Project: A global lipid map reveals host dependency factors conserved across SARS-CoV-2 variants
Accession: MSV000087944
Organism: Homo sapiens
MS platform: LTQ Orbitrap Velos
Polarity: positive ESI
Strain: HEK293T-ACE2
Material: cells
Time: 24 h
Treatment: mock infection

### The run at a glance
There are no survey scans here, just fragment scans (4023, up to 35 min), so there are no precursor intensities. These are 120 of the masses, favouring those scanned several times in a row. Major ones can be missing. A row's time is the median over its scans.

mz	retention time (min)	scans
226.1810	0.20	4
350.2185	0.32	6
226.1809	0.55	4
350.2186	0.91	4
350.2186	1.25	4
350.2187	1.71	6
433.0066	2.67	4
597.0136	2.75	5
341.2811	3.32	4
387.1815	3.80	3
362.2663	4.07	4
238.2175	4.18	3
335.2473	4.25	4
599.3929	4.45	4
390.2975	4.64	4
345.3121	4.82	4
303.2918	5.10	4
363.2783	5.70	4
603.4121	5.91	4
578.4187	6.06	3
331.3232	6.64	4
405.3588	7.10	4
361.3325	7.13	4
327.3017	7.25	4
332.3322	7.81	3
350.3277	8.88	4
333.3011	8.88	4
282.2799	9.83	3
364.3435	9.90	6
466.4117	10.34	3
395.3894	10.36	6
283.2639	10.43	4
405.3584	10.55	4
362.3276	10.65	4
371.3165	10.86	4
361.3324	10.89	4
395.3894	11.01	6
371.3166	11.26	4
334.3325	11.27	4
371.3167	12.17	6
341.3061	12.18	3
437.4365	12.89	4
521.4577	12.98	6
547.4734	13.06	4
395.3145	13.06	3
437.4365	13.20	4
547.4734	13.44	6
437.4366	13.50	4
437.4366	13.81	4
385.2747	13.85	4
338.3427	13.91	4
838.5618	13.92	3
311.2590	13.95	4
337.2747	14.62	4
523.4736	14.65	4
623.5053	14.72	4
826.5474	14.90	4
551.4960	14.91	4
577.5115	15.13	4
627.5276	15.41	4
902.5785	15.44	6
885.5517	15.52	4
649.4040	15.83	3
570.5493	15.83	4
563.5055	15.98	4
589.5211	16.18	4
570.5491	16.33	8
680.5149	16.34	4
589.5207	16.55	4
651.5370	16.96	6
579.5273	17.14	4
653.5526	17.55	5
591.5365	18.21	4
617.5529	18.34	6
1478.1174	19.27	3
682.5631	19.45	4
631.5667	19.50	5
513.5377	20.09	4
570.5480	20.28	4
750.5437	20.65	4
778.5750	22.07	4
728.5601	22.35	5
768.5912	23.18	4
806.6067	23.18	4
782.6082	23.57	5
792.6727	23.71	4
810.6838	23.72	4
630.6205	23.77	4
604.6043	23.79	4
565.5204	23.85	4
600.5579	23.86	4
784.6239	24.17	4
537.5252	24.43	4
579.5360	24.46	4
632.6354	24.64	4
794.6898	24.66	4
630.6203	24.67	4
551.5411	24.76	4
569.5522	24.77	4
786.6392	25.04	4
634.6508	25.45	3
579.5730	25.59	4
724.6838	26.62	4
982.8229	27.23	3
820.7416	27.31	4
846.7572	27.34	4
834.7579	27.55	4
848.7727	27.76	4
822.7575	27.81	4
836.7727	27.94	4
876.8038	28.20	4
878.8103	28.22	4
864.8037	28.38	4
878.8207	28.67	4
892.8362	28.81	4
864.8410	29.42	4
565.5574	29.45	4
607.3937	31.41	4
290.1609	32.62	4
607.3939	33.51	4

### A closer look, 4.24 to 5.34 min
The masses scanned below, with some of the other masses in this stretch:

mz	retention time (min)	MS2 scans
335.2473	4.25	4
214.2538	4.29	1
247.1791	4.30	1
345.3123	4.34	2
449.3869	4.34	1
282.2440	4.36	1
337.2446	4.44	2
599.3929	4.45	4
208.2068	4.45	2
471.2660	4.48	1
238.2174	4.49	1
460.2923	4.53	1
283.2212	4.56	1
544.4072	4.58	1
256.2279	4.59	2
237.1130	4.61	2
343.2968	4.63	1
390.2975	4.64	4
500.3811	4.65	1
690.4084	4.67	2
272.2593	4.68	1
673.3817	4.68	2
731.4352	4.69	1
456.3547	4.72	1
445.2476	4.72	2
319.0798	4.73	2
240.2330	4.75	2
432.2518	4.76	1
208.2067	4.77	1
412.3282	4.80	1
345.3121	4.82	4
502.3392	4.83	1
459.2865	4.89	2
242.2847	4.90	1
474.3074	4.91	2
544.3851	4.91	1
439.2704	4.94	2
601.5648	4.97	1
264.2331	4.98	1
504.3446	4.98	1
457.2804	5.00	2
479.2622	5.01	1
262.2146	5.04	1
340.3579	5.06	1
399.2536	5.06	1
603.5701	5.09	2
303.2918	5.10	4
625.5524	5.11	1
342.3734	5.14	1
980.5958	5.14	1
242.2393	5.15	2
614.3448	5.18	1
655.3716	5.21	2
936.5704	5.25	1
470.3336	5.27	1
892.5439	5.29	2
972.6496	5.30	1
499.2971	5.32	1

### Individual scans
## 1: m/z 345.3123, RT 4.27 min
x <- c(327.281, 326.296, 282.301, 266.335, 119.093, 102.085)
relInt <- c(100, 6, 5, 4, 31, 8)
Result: Ion formula probably C19H41N2O3+. A better scan would help confirm this. Some main peaks are unassigned, so the spectrum may be mixed.

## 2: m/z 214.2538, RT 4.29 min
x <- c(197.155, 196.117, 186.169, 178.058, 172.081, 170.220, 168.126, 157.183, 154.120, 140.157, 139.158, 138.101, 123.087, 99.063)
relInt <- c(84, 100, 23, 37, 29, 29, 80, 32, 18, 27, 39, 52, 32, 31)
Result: Ion formula probably C14H32N+. Some main peaks are unassigned, so the spectrum may be mixed.

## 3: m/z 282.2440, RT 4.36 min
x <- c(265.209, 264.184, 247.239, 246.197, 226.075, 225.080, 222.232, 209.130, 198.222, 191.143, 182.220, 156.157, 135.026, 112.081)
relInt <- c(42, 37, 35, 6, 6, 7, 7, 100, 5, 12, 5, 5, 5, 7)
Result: Ion formula probably C17H32NO2+. Some main peaks are unassigned, so the spectrum may be mixed.

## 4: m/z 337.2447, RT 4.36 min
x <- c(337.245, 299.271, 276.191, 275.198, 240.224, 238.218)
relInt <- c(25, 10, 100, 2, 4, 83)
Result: Candidate ion formulas, none certain: C14H33N4O5+, score 0.16. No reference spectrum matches.

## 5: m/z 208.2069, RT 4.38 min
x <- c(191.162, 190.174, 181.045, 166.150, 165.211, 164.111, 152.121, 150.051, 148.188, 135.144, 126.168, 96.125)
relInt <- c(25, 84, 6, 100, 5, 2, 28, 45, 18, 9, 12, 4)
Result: Ion formula probably C14H26N+. Some main peaks are unassigned, so the spectrum may be mixed.

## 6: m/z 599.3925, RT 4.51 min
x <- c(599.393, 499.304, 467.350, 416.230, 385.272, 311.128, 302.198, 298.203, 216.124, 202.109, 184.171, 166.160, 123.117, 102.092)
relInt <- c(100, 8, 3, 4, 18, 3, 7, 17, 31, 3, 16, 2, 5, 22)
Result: Low-mass fragments fit 166.160 C11H20N+, 123.117 C9H15+. Candidate ion formulas, none certain: C31H55N2O9+, score 0.10. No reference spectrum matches.

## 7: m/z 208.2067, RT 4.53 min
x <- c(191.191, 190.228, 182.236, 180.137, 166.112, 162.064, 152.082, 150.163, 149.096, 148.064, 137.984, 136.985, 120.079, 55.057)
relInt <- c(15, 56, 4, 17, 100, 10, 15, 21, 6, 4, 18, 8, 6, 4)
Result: Ion formula probably C14H26N+. A better scan would help confirm this. Some main peaks are unassigned, so the spectrum may be mixed.

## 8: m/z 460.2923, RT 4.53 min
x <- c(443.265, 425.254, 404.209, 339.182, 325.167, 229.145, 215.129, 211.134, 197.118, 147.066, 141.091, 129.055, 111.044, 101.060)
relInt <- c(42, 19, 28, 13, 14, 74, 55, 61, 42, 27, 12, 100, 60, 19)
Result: Tentatively CC1(C)COC(=O)CCCCC(=O)OCCCCCCOC(=O)CCCCC(=O)OC1 or a related isomer (C23H38O8, [M+NH4]+).
Candidates for C23H38O8 [M+NH4]+, with the chance of each:
  CC1(C)COC(=O)CCCCC(=O)OCCCCCCOC(=O)CCCCC(=O)OC1: 0.28
  CC1(C)CCOC(=O)CCCCC(=O)OCC(C)(C)COC(=O)CCCCC(=O)OC1 (in silico): 0.06
  something else: 0.66
Fragment ions:
  101.060 C5H9O2+
  111.044 C6H7O2+
  129.055 C6H9O3+
  141.091 C8H13O2+
  147.066 C6H11O4+
  197.118 C11H17O3+
  211.134 C12H19O3+
  215.129 C11H19O4+
  229.145 C12H21O4+
  425.254 C23H37O7+ (loss of H2O + NH3)
  443.265 C23H39O8+ (loss of NH3)

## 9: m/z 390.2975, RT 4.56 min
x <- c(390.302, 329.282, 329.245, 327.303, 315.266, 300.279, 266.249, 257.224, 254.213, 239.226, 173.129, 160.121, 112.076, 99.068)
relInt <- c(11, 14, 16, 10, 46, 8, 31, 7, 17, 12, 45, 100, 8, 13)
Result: Precursor loses C2H5NO2 to 315.266. Candidate ion formulas, none certain: C19H40N3O5+, score 0.24. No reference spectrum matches.

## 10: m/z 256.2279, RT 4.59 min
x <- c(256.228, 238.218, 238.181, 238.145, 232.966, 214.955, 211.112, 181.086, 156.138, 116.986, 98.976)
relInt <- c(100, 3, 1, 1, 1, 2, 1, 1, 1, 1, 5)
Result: Ion formula C15H30NO2+; adduct and structure open. A better scan would help confirm this.

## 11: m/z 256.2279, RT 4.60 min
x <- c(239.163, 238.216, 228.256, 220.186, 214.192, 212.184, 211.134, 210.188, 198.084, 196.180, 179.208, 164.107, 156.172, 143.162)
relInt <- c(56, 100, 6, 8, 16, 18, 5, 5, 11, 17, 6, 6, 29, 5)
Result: Likely formula C15H29NO2 ([M+H]+, ion C15H30NO2+). Some main peaks are unassigned, so the spectrum may be mixed.

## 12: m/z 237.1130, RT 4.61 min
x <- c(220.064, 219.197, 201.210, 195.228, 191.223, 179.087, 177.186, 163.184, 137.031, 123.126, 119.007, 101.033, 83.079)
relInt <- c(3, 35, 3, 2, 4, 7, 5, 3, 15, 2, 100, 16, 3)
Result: Ion formula C13H17O4+; adduct and structure open. A better scan would help confirm this. Some main peaks are unassigned, so the spectrum may be mixed.

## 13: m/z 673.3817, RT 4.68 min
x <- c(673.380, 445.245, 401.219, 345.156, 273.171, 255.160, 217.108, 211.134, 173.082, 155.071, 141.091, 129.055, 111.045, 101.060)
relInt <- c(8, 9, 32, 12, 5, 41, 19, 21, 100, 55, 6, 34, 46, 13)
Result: Ion formula probably C34H57O13+. This ion alone may not settle the call.
Fragment ions:
  101.060 C5H9O2+
  111.045 C6H7O2+
  129.055 C6H9O3+
  141.091 C8H13O2+
  155.071 C8H11O3+
  173.082 C8H13O4+
  211.134 C12H19O3+
  217.108 C10H17O5+
  255.160 C14H23O4+
  273.171 C14H25O5+
  345.156 C16H25O8+
  401.219 C20H33O8+
  445.245 C22H37O9+
  673.380 C34H57O13+ (precursor)

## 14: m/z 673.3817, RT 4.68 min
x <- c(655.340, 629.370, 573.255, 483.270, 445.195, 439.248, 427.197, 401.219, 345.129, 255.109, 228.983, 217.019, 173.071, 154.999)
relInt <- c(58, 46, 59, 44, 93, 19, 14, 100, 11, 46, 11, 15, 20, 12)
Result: Ion formula probably C34H57O13+. This ion alone may not settle the call.
Fragment ions:
  255.109 C9H19O8+
  345.129 C26H17O+
  401.219 C20H33O8+
  427.197 C21H31O9+
  445.195 C17H33O13+
  573.255 C27H41O13+

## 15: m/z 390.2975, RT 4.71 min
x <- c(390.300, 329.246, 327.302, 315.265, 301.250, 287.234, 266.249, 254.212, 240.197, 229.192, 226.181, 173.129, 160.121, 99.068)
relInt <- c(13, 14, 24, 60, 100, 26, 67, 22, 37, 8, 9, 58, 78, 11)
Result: Precursor loses C2H5NO2 to 315.265. Candidate ion formulas, none certain: C19H40N3O5+, score 0.22. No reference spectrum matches.

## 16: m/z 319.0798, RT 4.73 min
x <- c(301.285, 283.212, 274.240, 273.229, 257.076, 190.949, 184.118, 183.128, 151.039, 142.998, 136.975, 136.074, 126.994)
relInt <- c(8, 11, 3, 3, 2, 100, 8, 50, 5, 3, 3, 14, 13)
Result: Ion formula probably C20H15O2S+. A better scan would help confirm this. Some main peaks are unassigned, so the spectrum may be mixed.

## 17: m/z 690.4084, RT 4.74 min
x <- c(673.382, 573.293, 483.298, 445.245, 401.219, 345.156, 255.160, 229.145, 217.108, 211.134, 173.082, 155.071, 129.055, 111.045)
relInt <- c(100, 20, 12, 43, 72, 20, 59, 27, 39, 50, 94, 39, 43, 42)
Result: Likely formula C34H56O13 ([M+NH4]+, ion C34H60NO13+).
Fragment ions:
  111.045 C6H7O2+
  129.055 C6H9O3+
  155.071 C8H11O3+
  173.082 C8H13O4+
  211.134 C12H19O3+
  217.108 C10H17O5+
  229.145 C12H21O4+
  255.160 C14H23O4+
  345.156 C16H25O8+
  401.219 C20H33O8+
  445.245 C22H37O9+
  483.298 C26H43O8+
  573.293 C28H45O12+
  673.382 C34H57O13+ (loss of NH3)

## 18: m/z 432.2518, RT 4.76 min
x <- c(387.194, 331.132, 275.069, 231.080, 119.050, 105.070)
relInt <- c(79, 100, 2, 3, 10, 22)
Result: Precursor loses C2H7N to 387.194. Low-mass fragments fit 105.070 C8H9+. Candidate ion formulas, none certain: C21H39NO6P+, score 0.41. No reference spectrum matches.

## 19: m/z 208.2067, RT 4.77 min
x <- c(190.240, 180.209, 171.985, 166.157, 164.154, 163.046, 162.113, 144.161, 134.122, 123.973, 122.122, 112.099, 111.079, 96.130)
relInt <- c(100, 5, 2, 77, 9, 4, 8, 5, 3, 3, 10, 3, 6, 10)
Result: Ion formula probably C14H26N+. A better scan would help confirm this. Some main peaks are unassigned, so the spectrum may be mixed.

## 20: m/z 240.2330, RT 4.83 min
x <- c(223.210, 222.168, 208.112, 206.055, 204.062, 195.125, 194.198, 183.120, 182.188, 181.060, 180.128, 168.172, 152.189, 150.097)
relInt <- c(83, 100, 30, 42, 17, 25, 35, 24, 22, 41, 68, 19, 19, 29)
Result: Ion formula probably C15H30NO+. Some main peaks are unassigned, so the spectrum may be mixed.

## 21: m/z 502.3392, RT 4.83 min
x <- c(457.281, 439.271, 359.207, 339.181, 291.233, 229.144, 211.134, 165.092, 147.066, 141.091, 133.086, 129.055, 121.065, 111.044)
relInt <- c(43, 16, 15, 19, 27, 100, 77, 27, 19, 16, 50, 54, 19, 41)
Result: Precursor loses C2H7N to 457.281. Candidate ion formulas, none certain: C26H48NO8+, score 0.50. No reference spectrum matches.

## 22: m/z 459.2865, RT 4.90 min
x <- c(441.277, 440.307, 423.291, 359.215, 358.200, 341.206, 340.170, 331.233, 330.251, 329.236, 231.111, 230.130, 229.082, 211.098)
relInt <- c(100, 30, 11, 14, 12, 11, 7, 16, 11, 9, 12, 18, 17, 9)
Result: Ion formula probably C26H39N2O5+.
Fragment ions:
  211.098 C11H15O4+
  229.082 C9H13N2O5+
  230.130 C15H18O2+•
  358.200 C21H28NO4+
  359.215 C24H27N2O+
  441.277 C26H37N2O4+ (loss of H2O)

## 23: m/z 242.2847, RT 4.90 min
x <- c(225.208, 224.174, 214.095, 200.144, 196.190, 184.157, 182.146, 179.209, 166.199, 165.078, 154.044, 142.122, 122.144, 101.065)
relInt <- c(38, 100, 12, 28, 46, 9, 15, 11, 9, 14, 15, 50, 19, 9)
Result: Ion formula probably C16H36N+. Some main peaks are unassigned, so the spectrum may be mixed.

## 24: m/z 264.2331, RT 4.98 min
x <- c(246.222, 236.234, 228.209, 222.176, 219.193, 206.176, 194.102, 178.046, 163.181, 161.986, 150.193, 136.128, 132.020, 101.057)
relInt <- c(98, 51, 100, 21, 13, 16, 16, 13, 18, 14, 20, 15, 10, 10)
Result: Ion formula probably C17H30NO+.

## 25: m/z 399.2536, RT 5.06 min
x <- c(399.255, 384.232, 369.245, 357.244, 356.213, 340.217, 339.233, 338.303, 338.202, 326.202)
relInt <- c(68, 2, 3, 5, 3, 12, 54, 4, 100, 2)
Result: Precursor loses C2H4O2 to 339.233. Candidate ion formulas, none certain: C17H39N2O6S+, score 0.09. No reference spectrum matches.

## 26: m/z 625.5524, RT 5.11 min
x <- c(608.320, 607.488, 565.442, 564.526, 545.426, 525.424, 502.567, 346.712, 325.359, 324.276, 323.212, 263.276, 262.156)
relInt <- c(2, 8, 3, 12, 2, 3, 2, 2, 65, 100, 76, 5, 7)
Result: Candidate ion formulas, none certain: C37H73N2O5+, score 0.37. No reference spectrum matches.

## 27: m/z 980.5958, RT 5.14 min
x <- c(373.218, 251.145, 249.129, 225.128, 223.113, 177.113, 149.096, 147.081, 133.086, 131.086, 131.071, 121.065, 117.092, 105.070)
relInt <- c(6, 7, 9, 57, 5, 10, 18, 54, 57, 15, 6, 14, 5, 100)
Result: Low-mass fragments fit 131.086 C10H11+, 131.071 C6H11O3+, 105.070 C8H9+. Formula: undetermined. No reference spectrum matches.

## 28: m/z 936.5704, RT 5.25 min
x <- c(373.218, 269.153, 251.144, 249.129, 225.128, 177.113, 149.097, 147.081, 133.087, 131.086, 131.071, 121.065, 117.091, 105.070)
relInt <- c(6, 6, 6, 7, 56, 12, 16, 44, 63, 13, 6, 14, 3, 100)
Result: Low-mass fragments fit 131.086 C10H11+, 131.071 C6H11O3+, 105.070 C8H9+. Formula: undetermined. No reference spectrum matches.

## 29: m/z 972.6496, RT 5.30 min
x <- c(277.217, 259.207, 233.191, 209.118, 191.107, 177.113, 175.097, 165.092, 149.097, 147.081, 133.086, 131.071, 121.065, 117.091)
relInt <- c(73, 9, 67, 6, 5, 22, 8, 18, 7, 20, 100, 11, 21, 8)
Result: Likely formula C48H90O18 ([M+NH4]+, ion C48H94NO18+).
Candidates for C48H90O18 [M+NH4]+, with the chance of each:
  CC(C)(C)CC(C)(C)c1ccc(OCCOCCOCCOCCOCCOCCOCCOCCOCCOCCOCCOCCOCCOCCOCCOCCOCCO)cc1: 0.20
  CCCCCCCCc1ccc(OCCOCCOCCOCCOCCOCCOCCOCCOCCOCCOCCOCCOCCOCCOCCOCCOCCO)cc1: 0.18
  something else: 0.62
Fragment ions:
  117.091 C6H13O2+
  121.065 C8H9O+
  131.071 C6H11O3+
  133.086 C6H13O3+
  147.081 C10H11O+
  149.097 C10H13O+
  165.092 C10H13O2+
  175.097 C8H15O4+
  177.113 C8H17O4+
  191.107 C12H15O2+
  209.118 C12H17O3+
  233.191 C16H25O+
  259.207 C18H27O+
  277.217 C18H29O2+

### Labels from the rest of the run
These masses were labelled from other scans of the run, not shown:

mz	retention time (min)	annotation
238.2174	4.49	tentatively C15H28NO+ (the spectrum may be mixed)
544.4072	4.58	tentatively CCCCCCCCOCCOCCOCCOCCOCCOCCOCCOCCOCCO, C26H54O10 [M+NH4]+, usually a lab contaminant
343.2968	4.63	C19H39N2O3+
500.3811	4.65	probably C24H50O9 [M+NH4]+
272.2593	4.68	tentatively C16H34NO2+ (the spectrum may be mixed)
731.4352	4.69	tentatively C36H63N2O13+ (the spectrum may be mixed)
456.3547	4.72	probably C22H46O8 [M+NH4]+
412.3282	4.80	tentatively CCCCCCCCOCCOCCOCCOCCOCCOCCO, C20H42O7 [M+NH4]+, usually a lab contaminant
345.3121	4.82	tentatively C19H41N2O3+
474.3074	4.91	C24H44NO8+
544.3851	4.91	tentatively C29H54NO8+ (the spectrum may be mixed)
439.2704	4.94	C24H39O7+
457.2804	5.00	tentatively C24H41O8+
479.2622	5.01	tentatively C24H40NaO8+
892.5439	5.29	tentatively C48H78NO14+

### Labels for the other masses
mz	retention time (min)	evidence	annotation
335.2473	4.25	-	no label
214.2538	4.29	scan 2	tentatively C14H32N+ (the spectrum may be mixed)
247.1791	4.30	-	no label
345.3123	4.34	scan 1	tentatively C19H41N2O3+ (the spectrum may be mixed)
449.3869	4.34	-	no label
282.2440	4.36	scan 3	tentatively C17H32NO2+ (the spectrum may be mixed)
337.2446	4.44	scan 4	no label
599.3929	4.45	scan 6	no label
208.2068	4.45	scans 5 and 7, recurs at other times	tentatively C14H26N+ (the spectrum may be mixed) (perhaps background, or a peak's tail)
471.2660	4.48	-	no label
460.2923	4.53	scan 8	tentatively CC1(C)COC(=O)CCCCC(=O)OCCCCCCOC(=O)CCCCC(=O)OC1 or an isomer, C23H38O8 [M+NH4]+, usually a lab contaminant
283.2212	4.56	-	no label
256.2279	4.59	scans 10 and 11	probably C15H29NO2 [M+H]+ (the spectrum may be mixed)
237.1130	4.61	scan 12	probably C13H17O4+ (the spectrum may be mixed)
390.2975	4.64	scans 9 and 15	no label
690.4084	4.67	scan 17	probably C34H56O13 [M+NH4]+
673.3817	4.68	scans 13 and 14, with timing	probably [M+H]+ of the molecule that gives 690.4084 (C34H56O13)
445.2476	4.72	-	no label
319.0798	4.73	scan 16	tentatively C20H15O2S+ (the spectrum may be mixed)
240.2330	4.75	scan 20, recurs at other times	tentatively C15H30NO+ (the spectrum may be mixed) (perhaps background, or a peak's tail)
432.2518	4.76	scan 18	no label
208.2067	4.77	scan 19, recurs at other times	tentatively C14H26N+ (the spectrum may be mixed) (perhaps background, or a peak's tail)
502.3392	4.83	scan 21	no label
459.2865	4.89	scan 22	tentatively C26H39N2O5+
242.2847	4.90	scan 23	tentatively C16H36N+ (the spectrum may be mixed)
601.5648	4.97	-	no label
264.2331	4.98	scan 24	tentatively C17H30NO+
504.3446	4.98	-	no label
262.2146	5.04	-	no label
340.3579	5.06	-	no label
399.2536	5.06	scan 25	no label
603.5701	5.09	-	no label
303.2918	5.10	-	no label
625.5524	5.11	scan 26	no label
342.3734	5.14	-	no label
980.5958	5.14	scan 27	no label
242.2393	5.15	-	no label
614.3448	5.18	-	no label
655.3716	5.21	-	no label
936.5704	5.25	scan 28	no label
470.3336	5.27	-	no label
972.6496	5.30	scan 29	probably C48H90O18 [M+NH4]+
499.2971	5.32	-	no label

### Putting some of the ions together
- At 4.67 min, 2 masses probably come from one molecule, C34H56O13: 690.4084 [M+NH4]+ and 673.3817 [M+H]+.